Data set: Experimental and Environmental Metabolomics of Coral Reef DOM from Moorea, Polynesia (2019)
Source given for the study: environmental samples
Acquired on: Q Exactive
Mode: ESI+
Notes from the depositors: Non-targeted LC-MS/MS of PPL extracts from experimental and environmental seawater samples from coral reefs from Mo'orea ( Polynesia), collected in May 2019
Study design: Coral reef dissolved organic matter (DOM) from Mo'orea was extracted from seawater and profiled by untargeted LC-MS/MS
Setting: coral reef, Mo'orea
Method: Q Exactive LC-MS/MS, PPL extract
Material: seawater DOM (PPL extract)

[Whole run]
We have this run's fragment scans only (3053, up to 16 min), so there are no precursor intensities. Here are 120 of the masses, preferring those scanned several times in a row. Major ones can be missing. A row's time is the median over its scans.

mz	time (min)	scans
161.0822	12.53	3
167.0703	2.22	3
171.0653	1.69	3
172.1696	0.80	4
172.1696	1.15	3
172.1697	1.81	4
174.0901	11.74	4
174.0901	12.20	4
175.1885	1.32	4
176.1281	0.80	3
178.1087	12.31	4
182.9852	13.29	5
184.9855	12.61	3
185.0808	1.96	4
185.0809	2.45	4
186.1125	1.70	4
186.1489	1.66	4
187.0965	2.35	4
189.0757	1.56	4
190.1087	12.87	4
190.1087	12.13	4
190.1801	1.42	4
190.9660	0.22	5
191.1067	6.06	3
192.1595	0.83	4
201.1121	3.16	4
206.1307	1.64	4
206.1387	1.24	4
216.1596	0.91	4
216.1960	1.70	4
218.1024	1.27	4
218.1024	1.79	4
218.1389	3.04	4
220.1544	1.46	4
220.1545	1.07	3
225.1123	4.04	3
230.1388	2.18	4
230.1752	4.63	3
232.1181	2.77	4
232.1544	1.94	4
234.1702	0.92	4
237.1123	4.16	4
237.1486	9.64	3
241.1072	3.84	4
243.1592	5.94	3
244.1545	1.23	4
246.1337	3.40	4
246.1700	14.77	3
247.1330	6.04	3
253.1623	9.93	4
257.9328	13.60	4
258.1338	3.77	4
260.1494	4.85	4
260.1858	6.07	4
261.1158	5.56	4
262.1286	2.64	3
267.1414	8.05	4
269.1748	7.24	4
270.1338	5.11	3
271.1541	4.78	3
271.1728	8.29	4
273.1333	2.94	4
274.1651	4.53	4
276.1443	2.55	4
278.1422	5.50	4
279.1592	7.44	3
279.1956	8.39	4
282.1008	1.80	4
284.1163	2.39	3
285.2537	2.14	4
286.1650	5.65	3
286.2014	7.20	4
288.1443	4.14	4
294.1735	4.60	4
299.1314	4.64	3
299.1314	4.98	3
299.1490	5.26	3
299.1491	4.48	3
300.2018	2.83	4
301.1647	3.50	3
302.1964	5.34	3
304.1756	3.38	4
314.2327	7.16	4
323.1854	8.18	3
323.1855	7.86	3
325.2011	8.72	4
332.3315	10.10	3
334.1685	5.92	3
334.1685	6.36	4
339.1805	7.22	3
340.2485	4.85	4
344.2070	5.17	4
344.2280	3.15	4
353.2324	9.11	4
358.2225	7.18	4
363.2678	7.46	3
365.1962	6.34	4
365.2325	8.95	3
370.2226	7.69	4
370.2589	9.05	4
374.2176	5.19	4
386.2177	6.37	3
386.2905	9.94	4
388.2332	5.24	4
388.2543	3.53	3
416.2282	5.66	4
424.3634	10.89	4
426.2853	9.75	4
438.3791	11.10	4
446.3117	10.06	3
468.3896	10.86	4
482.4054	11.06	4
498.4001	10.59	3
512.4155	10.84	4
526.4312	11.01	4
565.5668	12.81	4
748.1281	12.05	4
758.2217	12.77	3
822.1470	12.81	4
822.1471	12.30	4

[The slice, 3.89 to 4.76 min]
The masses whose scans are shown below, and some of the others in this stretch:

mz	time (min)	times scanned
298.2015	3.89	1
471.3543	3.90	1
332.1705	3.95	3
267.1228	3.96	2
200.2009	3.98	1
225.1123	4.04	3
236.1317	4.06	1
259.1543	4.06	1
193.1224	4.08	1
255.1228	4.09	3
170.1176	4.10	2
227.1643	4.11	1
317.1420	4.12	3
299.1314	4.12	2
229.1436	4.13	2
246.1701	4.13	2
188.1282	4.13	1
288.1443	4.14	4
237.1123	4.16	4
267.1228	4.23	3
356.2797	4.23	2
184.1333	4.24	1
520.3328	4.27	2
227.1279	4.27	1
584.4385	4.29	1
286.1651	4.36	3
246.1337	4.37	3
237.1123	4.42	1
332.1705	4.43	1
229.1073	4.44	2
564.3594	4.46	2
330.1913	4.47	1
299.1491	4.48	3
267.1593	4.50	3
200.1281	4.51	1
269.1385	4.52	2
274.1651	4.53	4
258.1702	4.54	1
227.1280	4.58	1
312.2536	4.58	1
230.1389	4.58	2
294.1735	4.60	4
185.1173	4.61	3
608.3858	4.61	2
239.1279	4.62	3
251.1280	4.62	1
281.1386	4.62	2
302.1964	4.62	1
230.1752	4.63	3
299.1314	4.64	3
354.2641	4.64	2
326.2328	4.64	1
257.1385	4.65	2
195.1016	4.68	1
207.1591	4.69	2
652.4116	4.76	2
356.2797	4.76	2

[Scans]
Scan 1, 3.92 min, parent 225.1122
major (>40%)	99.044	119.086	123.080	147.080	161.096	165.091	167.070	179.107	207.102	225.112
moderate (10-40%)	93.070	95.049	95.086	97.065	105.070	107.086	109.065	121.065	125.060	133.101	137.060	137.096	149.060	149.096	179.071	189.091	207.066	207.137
Ion formula C12H17O4+; adduct and structure open. Estimated probability 1.00.
Peak formulas, by exact mass:
m/z 93.070 C7H9+
m/z 95.049 C6H7O+
m/z 95.086 C7H11+
m/z 97.065 C6H9O+
m/z 99.044 C5H7O2+
m/z 105.070 C8H9+
m/z 107.086 C8H11+
m/z 109.065 C7H9O+
m/z 119.086 C9H11+
m/z 121.065 C8H9O+
m/z 125.060 C7H9O2+
m/z 137.060 C8H9O2+ loss of C4H8O2
m/z 137.096 C9H13O+ loss of C3H4O3
m/z 147.080 C10H11O+ loss of C2H6O3
m/z 149.060 C9H9O2+ loss of C3H8O2
m/z 161.096 C11H13O+ loss of CH2O2 + H2O
m/z 165.091 C10H13O2+ loss of C2H4O2
m/z 167.070 C9H11O3+ loss of C3H6O
m/z 179.071 C10H11O3+ loss of C2H6O
m/z 179.107 C11H15O2+ loss of CH2O2
m/z 189.091 C12H13O2+ loss of 2 H2O
m/z 207.102 C12H15O3+ loss of H2O
m/z 225.112 precursor

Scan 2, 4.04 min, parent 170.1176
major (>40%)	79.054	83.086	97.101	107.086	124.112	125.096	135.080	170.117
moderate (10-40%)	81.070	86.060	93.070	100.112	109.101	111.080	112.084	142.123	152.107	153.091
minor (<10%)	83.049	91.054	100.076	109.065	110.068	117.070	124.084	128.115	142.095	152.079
Ion formula C9H16NO2+; adduct and structure open. Estimated probability 1.00.
Candidates for C9H17NO3 [M+H-H2O]+, with the chance of each:
9-amino-9-oxononanoic acid, NC(=O)CCCCCCCC(=O)O, p=10%
not listed, p=90%
Peak formulas, by exact mass:
m/z 79.054 C6H7+ loss of C3H9NO2
m/z 81.070 C6H9+ loss of C3H7NO2
m/z 83.086 C6H11+ loss of C3H5NO2
m/z 86.060 C4H8NO+ loss of C5H8O
m/z 91.054 C7H7+
m/z 93.070 C7H9+ loss of C2H7NO2
m/z 97.101 C7H13+ loss of C2H3NO2
m/z 100.076 C5H10NO+ loss of C4H6O
m/z 100.112 C6H14N+ loss of C3H2O2
m/z 107.086 C8H11+ loss of CH5NO2
m/z 109.101 C8H13+ loss of CH3NO2
m/z 111.080 C7H11O+ loss of C2H5NO
m/z 117.070 C9H9+ loss of 2 H2O + NH3
m/z 124.112 C8H14N+ loss of CH2O2
m/z 125.096 C8H13O+ loss of CH3NO
m/z 142.123 C8H16NO+ loss of CO
m/z 152.107 C9H14NO+ loss of H2O
m/z 153.091 C9H13O2+ loss of NH3
m/z 170.117 precursor

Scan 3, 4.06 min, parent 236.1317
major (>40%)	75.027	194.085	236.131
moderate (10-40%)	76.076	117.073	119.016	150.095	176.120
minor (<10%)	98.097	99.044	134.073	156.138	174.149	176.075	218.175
Best formula C10H21NO3S as [M+H]+; not identified further.
Peak formulas, by exact mass:
m/z 75.027 C3H7S+
m/z 76.076 C3H10NO+
m/z 117.073 C6H13S+
m/z 119.016 C4H7O2S+
m/z 150.095 C6H16NOS+ loss of C4H6O2
m/z 174.149 C9H20NO2+ loss of CH2OS
m/z 194.085 C7H16NO3S+ loss of C3H6
m/z 236.131 precursor

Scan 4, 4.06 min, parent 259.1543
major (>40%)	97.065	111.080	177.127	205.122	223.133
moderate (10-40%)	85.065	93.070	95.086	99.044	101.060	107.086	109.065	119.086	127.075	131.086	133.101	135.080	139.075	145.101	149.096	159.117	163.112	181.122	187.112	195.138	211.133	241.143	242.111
Ion formula C13H23O5+; adduct and structure open. Estimated probability 0.99.
Peak formulas, by exact mass:
m/z 85.065 C5H9O+
m/z 93.070 C7H9+
m/z 95.086 C7H11+
m/z 97.065 C6H9O+
m/z 99.044 C5H7O2+
m/z 101.060 C5H9O2+
m/z 107.086 C8H11+
m/z 109.065 C7H9O+
m/z 111.080 C7H11O+
m/z 119.086 C9H11+
m/z 127.075 C7H11O2+
m/z 131.086 C10H11+
m/z 139.075 C8H11O2+
m/z 145.101 C11H13+
m/z 159.117 C12H15+
m/z 163.112 C11H15O+
m/z 177.127 C12H17O+
m/z 181.122 C11H17O2+ loss of C2H6O3
m/z 187.112 C13H15O+
m/z 195.138 C12H19O2+ loss of CH2O2 + H2O
m/z 205.122 C13H17O2+ loss of 3 H2O
m/z 211.133 C12H19O3+ loss of CH4O2
m/z 223.133 C13H19O3+ loss of 2 H2O
m/z 241.143 C13H21O4+ loss of H2O

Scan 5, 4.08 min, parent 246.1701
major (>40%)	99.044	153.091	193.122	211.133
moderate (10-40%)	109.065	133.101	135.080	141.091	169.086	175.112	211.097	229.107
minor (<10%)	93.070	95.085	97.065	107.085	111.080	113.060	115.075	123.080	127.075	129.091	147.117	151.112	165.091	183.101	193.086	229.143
Ion formula C12H24NO4+; adduct and structure open. Estimated probability 1.00.
Peak formulas, by exact mass:
m/z 93.070 C7H9+
m/z 95.085 C7H11+
m/z 97.065 C6H9O+
m/z 99.044 C5H7O2+
m/z 107.085 C8H11+
m/z 109.065 C7H9O+
m/z 111.080 C7H11O+
m/z 113.060 C6H9O2+
m/z 129.091 C7H13O2+
m/z 141.091 C8H13O2+
m/z 151.112 C10H15O+
m/z 153.091 C9H13O2+
m/z 165.091 C10H13O2+
m/z 169.086 C9H13O3+
m/z 175.112 C12H15O+
m/z 183.101 C10H15O3+
m/z 193.122 C12H17O2+ loss of 2 H2O + NH3
m/z 211.133 C12H19O3+ loss of H2O + NH3
m/z 229.143 C12H21O4+ loss of NH3

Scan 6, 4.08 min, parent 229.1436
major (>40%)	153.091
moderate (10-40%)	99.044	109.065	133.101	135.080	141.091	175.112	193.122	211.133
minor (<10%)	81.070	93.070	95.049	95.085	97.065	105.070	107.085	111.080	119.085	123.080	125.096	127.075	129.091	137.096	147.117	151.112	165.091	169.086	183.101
C12H21O4+; most likely C12H20O4 as [M+H]+. No structure assigned. Estimated probability 0.99.
Peak formulas, by exact mass:
m/z 93.070 C7H9+
m/z 95.085 C7H11+
m/z 99.044 C5H7O2+
m/z 105.070 C8H9+
m/z 107.085 C8H11+
m/z 109.065 C7H9O+
m/z 111.080 C7H11O+
m/z 141.091 C8H13O2+ loss of C4H8O2
m/z 147.117 C11H15+
m/z 151.112 C10H15O+ loss of C2H6O3
m/z 153.091 C9H13O2+ loss of C3H8O2
m/z 169.086 C9H13O3+ loss of C3H8O
m/z 175.112 C12H15O+ loss of 3 H2O
m/z 193.122 C12H17O2+ loss of 2 H2O
m/z 211.133 C12H19O3+ loss of H2O

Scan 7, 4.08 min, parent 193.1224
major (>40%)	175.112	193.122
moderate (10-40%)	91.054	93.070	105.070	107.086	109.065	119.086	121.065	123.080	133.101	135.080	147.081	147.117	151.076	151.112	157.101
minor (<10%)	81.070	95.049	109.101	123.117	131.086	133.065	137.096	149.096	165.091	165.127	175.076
Ion formula C12H17O2+; adduct and structure open. Estimated probability 1.00.
Peak formulas, by exact mass:
m/z 81.070 C6H9+
m/z 91.054 C7H7+
m/z 93.070 C7H9+
m/z 95.049 C6H7O+ loss of C6H10O
m/z 105.070 C8H9+ loss of C4H8O2
m/z 107.086 C8H11+ loss of C4H6O2
m/z 109.065 C7H9O+ loss of C5H8O
m/z 109.101 C8H13+ loss of C4H4O2
m/z 119.086 C9H11+ loss of C3H6O2
m/z 121.065 C8H9O+ loss of C4H8O
m/z 123.117 C9H15+ loss of C3H2O2
m/z 131.086 C10H11+ loss of C2H6O2
m/z 133.065 C9H9O+ loss of C3H8O
m/z 137.096 C9H13O+ loss of C3H4O
m/z 147.081 C10H11O+ loss of C2H6O
m/z 147.117 C11H15+ loss of CH2O2
m/z 151.076 C9H11O2+ loss of C3H6
m/z 151.112 C10H15O+ loss of C2H2O
m/z 157.101 C12H13+ loss of 2 H2O
m/z 165.091 C10H13O2+ loss of C2H4
m/z 165.127 C11H17O+ loss of CO
m/z 175.112 C12H15O+ loss of H2O
m/z 193.122 precursor

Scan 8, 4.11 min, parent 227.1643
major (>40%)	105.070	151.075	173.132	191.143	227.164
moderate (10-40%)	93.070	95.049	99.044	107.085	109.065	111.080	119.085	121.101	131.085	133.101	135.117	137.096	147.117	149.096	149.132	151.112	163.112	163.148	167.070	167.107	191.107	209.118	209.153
C13H23O3+; most likely C13H22O3 as [M+H]+. No structure assigned. Estimated probability 0.98.
Peak formulas, by exact mass:
m/z 93.070 C7H9+
m/z 95.049 C6H7O+
m/z 99.044 C5H7O2+
m/z 105.070 C8H9+
m/z 107.085 C8H11+
m/z 109.065 C7H9O+
m/z 111.080 C7H11O+
m/z 119.085 C9H11+
m/z 131.085 C10H11+
m/z 135.117 C10H15+ loss of C3H8O3
m/z 137.096 C9H13O+ loss of C4H10O2
m/z 147.117 C11H15+
m/z 149.132 C11H17+ loss of C2H6O3
m/z 151.112 C10H15O+ loss of C3H8O2
m/z 163.112 C11H15O+
m/z 163.148 C12H19+ loss of CH2O2 + H2O
m/z 167.107 C10H15O2+ loss of C3H8O
m/z 173.132 C13H17+ loss of 3 H2O
m/z 191.143 C13H19O+ loss of 2 H2O
m/z 209.153 C13H21O2+ loss of H2O
m/z 227.164 precursor

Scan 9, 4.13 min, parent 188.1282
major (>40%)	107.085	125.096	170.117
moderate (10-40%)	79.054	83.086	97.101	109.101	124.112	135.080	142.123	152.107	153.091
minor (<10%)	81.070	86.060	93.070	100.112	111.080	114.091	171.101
[M+H]+ of C9H17NO3; best candidate, uncertain: 9-amino-9-oxononanoic acid, NC(=O)CCCCCCCC(=O)O. Estimated probability 0.53. Class: Fatty Acyls.
Candidates for C9H17NO3 [M+H]+, with the chance of each:
9-amino-9-oxononanoic acid, NC(=O)CCCCCCCC(=O)O, p=53%
8-amino-7-oxononanoic acid, CC(N)C(=O)CCCCCC(=O)O, p=7%
8-amino-2-methyl-8-oxooctanoic acid, CC(CCCCCC(N)=O)C(=O)O, p=5%
not listed, p=35%
Peak formulas, by exact mass:
m/z 79.054 C6H7+
m/z 83.086 C6H11+
m/z 93.070 C7H9+
m/z 97.101 C7H13+ loss of C2H5NO3
m/z 107.085 C8H11+
m/z 109.101 C8H13+ loss of CH5NO3
m/z 111.080 C7H11O+ loss of C2H7NO2
m/z 114.091 C6H12NO+ loss of C3H6O2
m/z 124.112 C8H14N+ loss of CH2O2 + H2O
m/z 125.096 C8H13O+ loss of CH5NO2
m/z 142.123 C8H16NO+ loss of CH2O2
m/z 152.107 C9H14NO+ loss of 2 H2O
m/z 153.091 C9H13O2+ loss of H2O + NH3
m/z 170.117 C9H16NO2+ loss of H2O
m/z 171.101 C9H15O3+ loss of NH3

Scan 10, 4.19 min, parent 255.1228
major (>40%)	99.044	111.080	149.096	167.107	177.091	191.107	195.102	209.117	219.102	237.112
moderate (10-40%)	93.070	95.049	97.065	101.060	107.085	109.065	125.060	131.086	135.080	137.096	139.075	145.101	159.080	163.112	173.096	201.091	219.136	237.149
Ion formula C13H19O5+; adduct and structure open. Estimated probability 1.00.
Peak formulas, by exact mass:
m/z 93.070 C7H9+
m/z 95.049 C6H7O+
m/z 97.065 C6H9O+
m/z 99.044 C5H7O2+
m/z 101.060 C5H9O2+
m/z 107.085 C8H11+
m/z 109.065 C7H9O+
m/z 111.080 C7H11O+
m/z 125.060 C7H9O2+
m/z 131.086 C10H11+
m/z 137.096 C9H13O+
m/z 139.075 C8H11O2+
m/z 145.101 C11H13+
m/z 159.080 C11H11O+
m/z 163.112 C11H15O+ loss of C2H4O4
m/z 167.107 C10H15O2+ loss of C3H4O3
m/z 173.096 C12H13O+
m/z 177.091 C11H13O2+ loss of C2H6O3
m/z 191.107 C12H15O2+ loss of CH2O2 + H2O
m/z 195.102 C11H15O3+ loss of C2H4O2
m/z 201.091 C13H13O2+ loss of 3 H2O
m/z 209.117 C12H17O3+ loss of CH2O2
m/z 219.102 C13H15O3+ loss of 2 H2O
m/z 237.112 C13H17O4+ loss of H2O

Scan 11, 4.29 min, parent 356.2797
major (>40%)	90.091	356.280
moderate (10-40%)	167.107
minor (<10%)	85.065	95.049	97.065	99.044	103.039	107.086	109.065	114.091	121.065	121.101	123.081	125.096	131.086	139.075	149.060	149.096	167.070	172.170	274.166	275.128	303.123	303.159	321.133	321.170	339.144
Best ion formula, uncertain: C20H38NO4+. Estimated probability 0.84.
Peak formulas, by exact mass:
m/z 85.065 C5H9O+
m/z 90.091 C4H12NO+
m/z 95.049 C6H7O+
m/z 97.065 C6H9O+
m/z 99.044 C5H7O2+
m/z 103.039 C4H7O3+
m/z 107.086 C8H11+
m/z 109.065 C7H9O+
m/z 114.091 C6H12NO+
m/z 121.065 C8H9O+
m/z 125.096 C8H13O+
m/z 131.086 C10H11+
m/z 139.075 C8H11O2+
m/z 149.060 C9H9O2+
m/z 167.070 C9H11O3+
m/z 167.107 C10H15O2+
m/z 172.170 C10H22NO+
m/z 356.280 precursor

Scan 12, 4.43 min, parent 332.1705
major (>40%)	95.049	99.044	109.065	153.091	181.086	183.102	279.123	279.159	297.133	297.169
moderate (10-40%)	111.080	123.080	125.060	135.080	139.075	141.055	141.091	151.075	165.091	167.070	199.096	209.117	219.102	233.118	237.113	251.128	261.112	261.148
C15H26NO7+; most likely C15H22O7 as [M+NH4]+. No structure assigned. Estimated probability 0.99.
Peak formulas, by exact mass:
m/z 95.049 C6H7O+
m/z 99.044 C5H7O2+
m/z 109.065 C7H9O+
m/z 111.080 C7H11O+
m/z 125.060 C7H9O2+
m/z 139.075 C8H11O2+
m/z 141.055 C7H9O3+
m/z 141.091 C8H13O2+
m/z 151.075 C9H11O2+
m/z 153.091 C9H13O2+
m/z 165.091 C10H13O2+
m/z 167.070 C9H11O3+
m/z 181.086 C10H13O3+
m/z 183.102 C10H15O3+
m/z 199.096 C10H15O4+
m/z 209.117 C12H17O3+
m/z 219.102 C13H15O3+
m/z 233.118 C14H17O3+
m/z 237.113 C13H17O4+
m/z 251.128 C14H19O4+
m/z 261.112 C15H17O4+
m/z 279.123 C15H19O5+ loss of 2 H2O + NH3
m/z 297.133 C15H21O6+ loss of H2O + NH3

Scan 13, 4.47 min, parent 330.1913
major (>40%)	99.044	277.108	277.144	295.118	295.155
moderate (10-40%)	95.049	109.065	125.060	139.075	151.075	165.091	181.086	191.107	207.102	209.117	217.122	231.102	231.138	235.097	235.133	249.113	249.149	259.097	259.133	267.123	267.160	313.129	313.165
C16H28NO6+; most likely C16H24O6 as [M+NH4]+. No structure assigned. Estimated probability 0.96.
Peak formulas, by exact mass:
m/z 95.049 C6H7O+
m/z 99.044 C5H7O2+
m/z 109.065 C7H9O+
m/z 125.060 C7H9O2+
m/z 139.075 C8H11O2+
m/z 151.075 C9H11O2+
m/z 165.091 C10H13O2+
m/z 181.086 C10H13O3+
m/z 209.117 C12H17O3+
m/z 217.122 C14H17O2+
m/z 231.102 C14H15O3+
m/z 231.138 C15H19O2+
m/z 235.097 C13H15O4+
m/z 235.133 C14H19O3+
m/z 249.113 C14H17O4+
m/z 249.149 C15H21O3+
m/z 259.133 C16H19O3+
m/z 267.123 C14H19O5+
m/z 267.160 C15H23O4+ loss of CH5NO2
m/z 277.144 C16H21O4+ loss of 2 H2O + NH3
m/z 295.155 C16H23O5+ loss of H2O + NH3
m/z 313.165 C16H25O6+ loss of NH3

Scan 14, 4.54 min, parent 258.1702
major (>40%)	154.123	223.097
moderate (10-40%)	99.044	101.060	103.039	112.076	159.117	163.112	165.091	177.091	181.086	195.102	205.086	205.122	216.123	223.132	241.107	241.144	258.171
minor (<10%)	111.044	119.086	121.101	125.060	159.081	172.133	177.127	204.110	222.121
Ion formula C13H24NO4+; adduct and structure open. Estimated probability 0.99.
Peak formulas, by exact mass:
m/z 99.044 C5H7O2+
m/z 101.060 C5H9O2+
m/z 103.039 C4H7O3+
m/z 111.044 C6H7O2+
m/z 119.086 C9H11+
m/z 125.060 C7H9O2+
m/z 154.123 C9H16NO+
m/z 159.081 C11H11O+
m/z 159.117 C12H15+
m/z 163.112 C11H15O+
m/z 165.091 C10H13O2+
m/z 172.133 C9H18NO2+ loss of C4H6O2
m/z 177.091 C11H13O2+
m/z 177.127 C12H17O+
m/z 181.086 C10H13O3+
m/z 195.102 C11H15O3+
m/z 205.122 C13H17O2+ loss of 2 H2O + NH3
m/z 216.123 C10H18NO4+ loss of C3H6
m/z 223.132 C13H19O3+ loss of H2O + NH3
m/z 241.144 C13H21O4+ loss of NH3
m/z 258.171 precursor

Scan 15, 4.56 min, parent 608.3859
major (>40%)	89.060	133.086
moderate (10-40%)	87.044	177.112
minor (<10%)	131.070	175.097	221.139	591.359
Formula C26H54O14, ion [M+NH4]+. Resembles HO-PEG13-OH (OCCOCCOCCOCCOCCOCCOCCOCCOCCOCCOCCOCCOCCO) but not peak for peak; possibly an isomer.
Peak formulas, by exact mass:
m/z 87.044 C4H7O2+
m/z 89.060 C4H9O2+
m/z 177.112 C8H17O4+
m/z 221.139 C10H21O5+

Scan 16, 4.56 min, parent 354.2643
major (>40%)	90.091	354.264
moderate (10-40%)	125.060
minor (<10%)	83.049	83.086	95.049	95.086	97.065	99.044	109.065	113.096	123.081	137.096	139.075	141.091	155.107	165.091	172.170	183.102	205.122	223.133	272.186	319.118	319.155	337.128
Ion formula C20H36NO4+; adduct and structure open. Estimated probability 0.99.
Peak formulas, by exact mass:
m/z 83.049 C5H7O+
m/z 90.091 C4H12NO+
m/z 95.086 C7H11+
m/z 97.065 C6H9O+
m/z 125.060 C7H9O2+
m/z 139.075 C8H11O2+
m/z 165.091 C10H13O2+
m/z 172.170 C10H22NO+
m/z 183.102 C10H15O3+
m/z 272.186 C14H26NO4+ loss of C6H10
m/z 354.264 precursor

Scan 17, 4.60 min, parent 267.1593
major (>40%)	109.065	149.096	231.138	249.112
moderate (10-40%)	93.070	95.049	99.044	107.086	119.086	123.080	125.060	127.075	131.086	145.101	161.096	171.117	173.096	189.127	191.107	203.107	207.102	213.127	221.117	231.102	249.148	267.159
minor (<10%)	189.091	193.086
Ion formula C15H23O4+; adduct and structure open. Estimated probability 1.00.
Peak formulas, by exact mass:
m/z 93.070 C7H9+
m/z 95.049 C6H7O+
m/z 99.044 C5H7O2+
m/z 107.086 C8H11+
m/z 109.065 C7H9O+
m/z 119.086 C9H11+
m/z 125.060 C7H9O2+
m/z 127.075 C7H11O2+
m/z 131.086 C10H11+
m/z 145.101 C11H13+
m/z 161.096 C11H13O+
m/z 171.117 C13H15+
m/z 173.096 C12H13O+
m/z 189.091 C12H13O2+
m/z 189.127 C13H17O+ loss of C2H6O3
m/z 191.107 C12H15O2+ loss of C3H8O2
m/z 193.086 C11H13O3+ loss of C4H10O
m/z 203.107 C13H15O2+
m/z 207.102 C12H15O3+ loss of C3H8O
m/z 213.127 C15H17O+ loss of 3 H2O
m/z 221.117 C13H17O3+ loss of C2H6O
m/z 231.138 C15H19O2+ loss of 2 H2O
m/z 249.148 C15H21O3+ loss of H2O
m/z 267.159 precursor

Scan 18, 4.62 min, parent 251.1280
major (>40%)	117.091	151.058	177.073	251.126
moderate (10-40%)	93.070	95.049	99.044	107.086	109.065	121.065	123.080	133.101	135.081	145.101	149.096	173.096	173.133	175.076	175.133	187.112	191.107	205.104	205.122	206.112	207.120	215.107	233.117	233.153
Ion formula C14H19O4+; adduct and structure open. Estimated probability 1.00.
Peak formulas, by exact mass:
m/z 93.070 C7H9+
m/z 95.049 C6H7O+
m/z 99.044 C5H7O2+
m/z 107.086 C8H11+
m/z 109.065 C7H9O+
m/z 117.091 C6H13O2+
m/z 121.065 C8H9O+
m/z 145.101 C11H13+
m/z 173.096 C12H13O+ loss of C2H6O3
m/z 173.133 C13H17+ loss of CH2O4
m/z 175.076 C11H11O2+ loss of C3H8O2
m/z 187.112 C13H15O+ loss of CH2O2 + H2O
m/z 191.107 C12H15O2+ loss of C2H4O2
m/z 205.122 C13H17O2+ loss of CH2O2
m/z 215.107 C14H15O2+ loss of 2 H2O
m/z 233.117 C14H17O3+ loss of H2O
m/z 251.126 precursor

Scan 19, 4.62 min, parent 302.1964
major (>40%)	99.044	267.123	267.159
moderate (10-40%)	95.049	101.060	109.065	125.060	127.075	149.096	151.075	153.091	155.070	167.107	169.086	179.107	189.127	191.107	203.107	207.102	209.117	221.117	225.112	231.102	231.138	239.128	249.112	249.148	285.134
C15H28NO5+; most likely C15H24O5 as [M+NH4]+. No structure assigned. Estimated probability 0.96.
Peak formulas, by exact mass:
m/z 95.049 C6H7O+
m/z 99.044 C5H7O2+
m/z 101.060 C5H9O2+
m/z 109.065 C7H9O+
m/z 125.060 C7H9O2+
m/z 127.075 C7H11O2+
m/z 151.075 C9H11O2+
m/z 153.091 C9H13O2+
m/z 155.070 C8H11O3+
m/z 167.107 C10H15O2+
m/z 169.086 C9H13O3+
m/z 189.127 C13H17O+
m/z 191.107 C12H15O2+
m/z 203.107 C13H15O2+
m/z 207.102 C12H15O3+
m/z 209.117 C12H17O3+
m/z 221.117 C13H17O3+
m/z 225.112 C12H17O4+
m/z 231.138 C15H19O2+
m/z 239.128 C13H19O4+
m/z 249.148 C15H21O3+ loss of 2 H2O + NH3
m/z 267.159 C15H23O4+ loss of H2O + NH3

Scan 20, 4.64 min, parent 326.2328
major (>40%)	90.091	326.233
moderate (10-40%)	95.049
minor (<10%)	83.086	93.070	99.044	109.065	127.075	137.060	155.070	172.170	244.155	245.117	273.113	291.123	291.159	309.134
Ion formula C18H32NO4+; adduct and structure open. Estimated probability 0.96.
Peak formulas, by exact mass:
m/z 83.086 C6H11+
m/z 90.091 C4H12NO+
m/z 95.049 C6H7O+
m/z 109.065 C7H9O+
m/z 155.070 C8H11O3+
m/z 244.155 C12H22NO4+ loss of C6H10
m/z 326.233 precursor

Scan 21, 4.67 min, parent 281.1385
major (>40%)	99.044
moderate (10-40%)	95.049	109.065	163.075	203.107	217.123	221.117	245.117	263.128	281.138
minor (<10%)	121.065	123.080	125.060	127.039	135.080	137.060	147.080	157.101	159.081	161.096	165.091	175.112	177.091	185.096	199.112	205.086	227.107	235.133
Ion formula C15H21O5+; adduct and structure open. Estimated probability 1.00.
Peak formulas, by exact mass:
m/z 95.049 C6H7O+
m/z 99.044 C5H7O2+
m/z 109.065 C7H9O+
m/z 121.065 C8H9O+
m/z 125.060 C7H9O2+
m/z 127.039 C6H7O3+
m/z 137.060 C8H9O2+
m/z 147.080 C10H11O+
m/z 157.101 C12H13+
m/z 159.081 C11H11O+
m/z 161.096 C11H13O+
m/z 163.075 C10H11O2+
m/z 165.091 C10H13O2+
m/z 175.112 C12H15O+
m/z 177.091 C11H13O2+
m/z 185.096 C13H13O+
m/z 199.112 C14H15O+
m/z 203.107 C13H15O2+ loss of C2H6O3
m/z 205.086 C12H13O3+ loss of C3H8O2
m/z 217.123 C14H17O2+ loss of CH2O2 + H2O
m/z 221.117 C13H17O3+ loss of C2H4O2
m/z 227.107 C15H15O2+ loss of 3 H2O
m/z 235.133 C14H19O3+ loss of CH2O2
m/z 245.117 C15H17O3+ loss of 2 H2O
m/z 263.128 C15H19O4+ loss of H2O
m/z 281.138 precursor

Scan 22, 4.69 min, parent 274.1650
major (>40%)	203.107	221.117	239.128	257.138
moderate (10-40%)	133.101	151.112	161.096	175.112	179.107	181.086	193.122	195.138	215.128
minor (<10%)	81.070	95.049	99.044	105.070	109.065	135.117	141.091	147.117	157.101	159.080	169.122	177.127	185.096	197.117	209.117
Ion formula C13H24NO5+; adduct and structure open. Estimated probability 1.00.
Peak formulas, by exact mass:
m/z 81.070 C6H9+
m/z 95.049 C6H7O+
m/z 99.044 C5H7O2+
m/z 105.070 C8H9+
m/z 109.065 C7H9O+
m/z 135.117 C10H15+
m/z 141.091 C8H13O2+
m/z 147.117 C11H15+
m/z 151.112 C10H15O+
m/z 157.101 C12H13+
m/z 159.080 C11H11O+
m/z 161.096 C11H13O+
m/z 169.122 C10H17O2+
m/z 175.112 C12H15O+
m/z 177.127 C12H17O+
m/z 179.107 C11H15O2+
m/z 181.086 C10H13O3+
m/z 185.096 C13H13O+
m/z 193.122 C12H17O2+
m/z 195.138 C12H19O2+ loss of CH5NO3
m/z 197.117 C11H17O3+ loss of C2H7NO2
m/z 203.107 C13H15O2+
m/z 209.117 C12H17O3+
m/z 215.128 C11H19O4+ loss of C2H5NO
m/z 221.117 C13H17O3+ loss of 2 H2O + NH3
m/z 239.128 C13H19O4+ loss of H2O + NH3
m/z 257.138 C13H21O5+ loss of NH3

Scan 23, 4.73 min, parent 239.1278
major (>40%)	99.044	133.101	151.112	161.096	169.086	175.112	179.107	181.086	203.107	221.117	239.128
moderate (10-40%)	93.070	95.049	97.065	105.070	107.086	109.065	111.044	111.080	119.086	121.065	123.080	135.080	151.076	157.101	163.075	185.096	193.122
Ion formula C13H19O4+; adduct and structure open. Estimated probability 1.00.
Peak formulas, by exact mass:
m/z 93.070 C7H9+
m/z 95.049 C6H7O+
m/z 97.065 C6H9O+
m/z 99.044 C5H7O2+
m/z 105.070 C8H9+
m/z 107.086 C8H11+
m/z 109.065 C7H9O+
m/z 111.044 C6H7O2+
m/z 111.080 C7H11O+
m/z 119.086 C9H11+
m/z 121.065 C8H9O+
m/z 151.076 C9H11O2+ loss of C4H8O2
m/z 151.112 C10H15O+ loss of C3H4O3
m/z 157.101 C12H13+
m/z 161.096 C11H13O+ loss of C2H6O3
m/z 163.075 C10H11O2+ loss of C3H8O2
m/z 169.086 C9H13O3+ loss of C4H6O
m/z 175.112 C12H15O+ loss of CH2O2 + H2O
m/z 179.107 C11H15O2+ loss of C2H4O2
m/z 181.086 C10H13O3+ loss of C3H6O
m/z 185.096 C13H13O+ loss of 3 H2O
m/z 193.122 C12H17O2+ loss of CH2O2
m/z 203.107 C13H15O2+ loss of 2 H2O
m/z 221.117 C13H17O3+ loss of H2O
m/z 239.128 precursor

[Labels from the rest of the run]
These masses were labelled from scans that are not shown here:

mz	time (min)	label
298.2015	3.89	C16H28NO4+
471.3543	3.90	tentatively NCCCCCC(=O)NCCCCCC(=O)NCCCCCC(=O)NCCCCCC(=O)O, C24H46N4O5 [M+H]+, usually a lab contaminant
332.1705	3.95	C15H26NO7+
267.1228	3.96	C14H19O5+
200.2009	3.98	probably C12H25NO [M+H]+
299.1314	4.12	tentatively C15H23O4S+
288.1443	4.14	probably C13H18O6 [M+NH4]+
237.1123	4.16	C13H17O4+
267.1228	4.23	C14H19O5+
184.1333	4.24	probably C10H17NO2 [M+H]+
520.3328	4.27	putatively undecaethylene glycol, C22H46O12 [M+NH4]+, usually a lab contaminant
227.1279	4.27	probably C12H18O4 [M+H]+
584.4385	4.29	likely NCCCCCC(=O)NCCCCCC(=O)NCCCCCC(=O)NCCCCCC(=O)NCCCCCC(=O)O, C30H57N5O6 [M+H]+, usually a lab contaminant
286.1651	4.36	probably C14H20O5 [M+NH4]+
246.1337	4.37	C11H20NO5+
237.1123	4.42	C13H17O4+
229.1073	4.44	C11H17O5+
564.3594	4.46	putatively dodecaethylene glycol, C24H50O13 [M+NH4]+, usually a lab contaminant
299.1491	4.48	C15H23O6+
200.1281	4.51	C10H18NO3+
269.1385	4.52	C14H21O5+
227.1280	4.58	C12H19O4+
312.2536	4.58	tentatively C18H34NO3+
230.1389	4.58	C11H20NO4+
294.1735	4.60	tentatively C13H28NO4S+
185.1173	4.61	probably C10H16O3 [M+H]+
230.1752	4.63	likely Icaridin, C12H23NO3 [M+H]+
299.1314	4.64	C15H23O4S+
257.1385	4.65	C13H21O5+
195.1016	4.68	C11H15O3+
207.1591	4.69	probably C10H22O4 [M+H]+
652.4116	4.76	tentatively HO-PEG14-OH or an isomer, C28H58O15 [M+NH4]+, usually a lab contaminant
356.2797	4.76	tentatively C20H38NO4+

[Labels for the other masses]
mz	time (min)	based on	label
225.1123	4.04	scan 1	C12H17O4+
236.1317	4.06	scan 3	probably C10H21NO3S [M+H]+
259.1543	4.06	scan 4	C13H23O5+
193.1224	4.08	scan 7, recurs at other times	C12H17O2+ (perhaps background, or a peak's tail)
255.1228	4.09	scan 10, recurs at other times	C13H19O5+ (perhaps background, or a peak's tail)
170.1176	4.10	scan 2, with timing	probably [M+H-H2O]+ of the molecule that gives 188.1282 (tentatively 9-amino-9-oxononanoic acid)
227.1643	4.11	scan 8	probably C13H22O3 [M+H]+
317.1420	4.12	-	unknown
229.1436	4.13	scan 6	probably C12H20O4 [M+H]+
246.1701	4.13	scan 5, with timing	probably [M+NH4]+ of the molecule that gives 229.1436 (C12H20O4)
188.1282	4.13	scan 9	tentatively 9-amino-9-oxononanoic acid, C9H17NO3 [M+H]+
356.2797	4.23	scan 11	tentatively C20H38NO4+
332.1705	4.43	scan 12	probably C15H22O7 [M+NH4]+
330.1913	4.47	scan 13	probably C16H24O6 [M+NH4]+
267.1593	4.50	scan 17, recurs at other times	C15H23O4+ (perhaps background, or a peak's tail)
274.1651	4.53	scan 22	C13H24NO5+
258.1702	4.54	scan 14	C13H24NO4+
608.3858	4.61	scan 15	tentatively HO-PEG13-OH or an isomer, C26H54O14 [M+NH4]+, usually a lab contaminant
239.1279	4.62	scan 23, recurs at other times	C13H19O4+ (perhaps background, or a peak's tail)
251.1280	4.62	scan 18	C14H19O4+
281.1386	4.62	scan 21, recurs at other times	C15H21O5+ (perhaps background, or a peak's tail)
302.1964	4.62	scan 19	probably C15H24O5 [M+NH4]+
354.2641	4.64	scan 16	C20H36NO4+
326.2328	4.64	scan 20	C18H32NO4+

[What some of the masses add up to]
- At 4.13 min, 2 masses probably come from one molecule, C12H20O4: 229.1436 [M+H]+ and 246.1701 [M+NH4]+.
- At 4.13 min, 2 masses probably come from one molecule, tentatively 9-amino-9-oxononanoic acid (C9H17NO3): 188.1282 [M+H]+ and 170.1176 [M+H-H2O]+.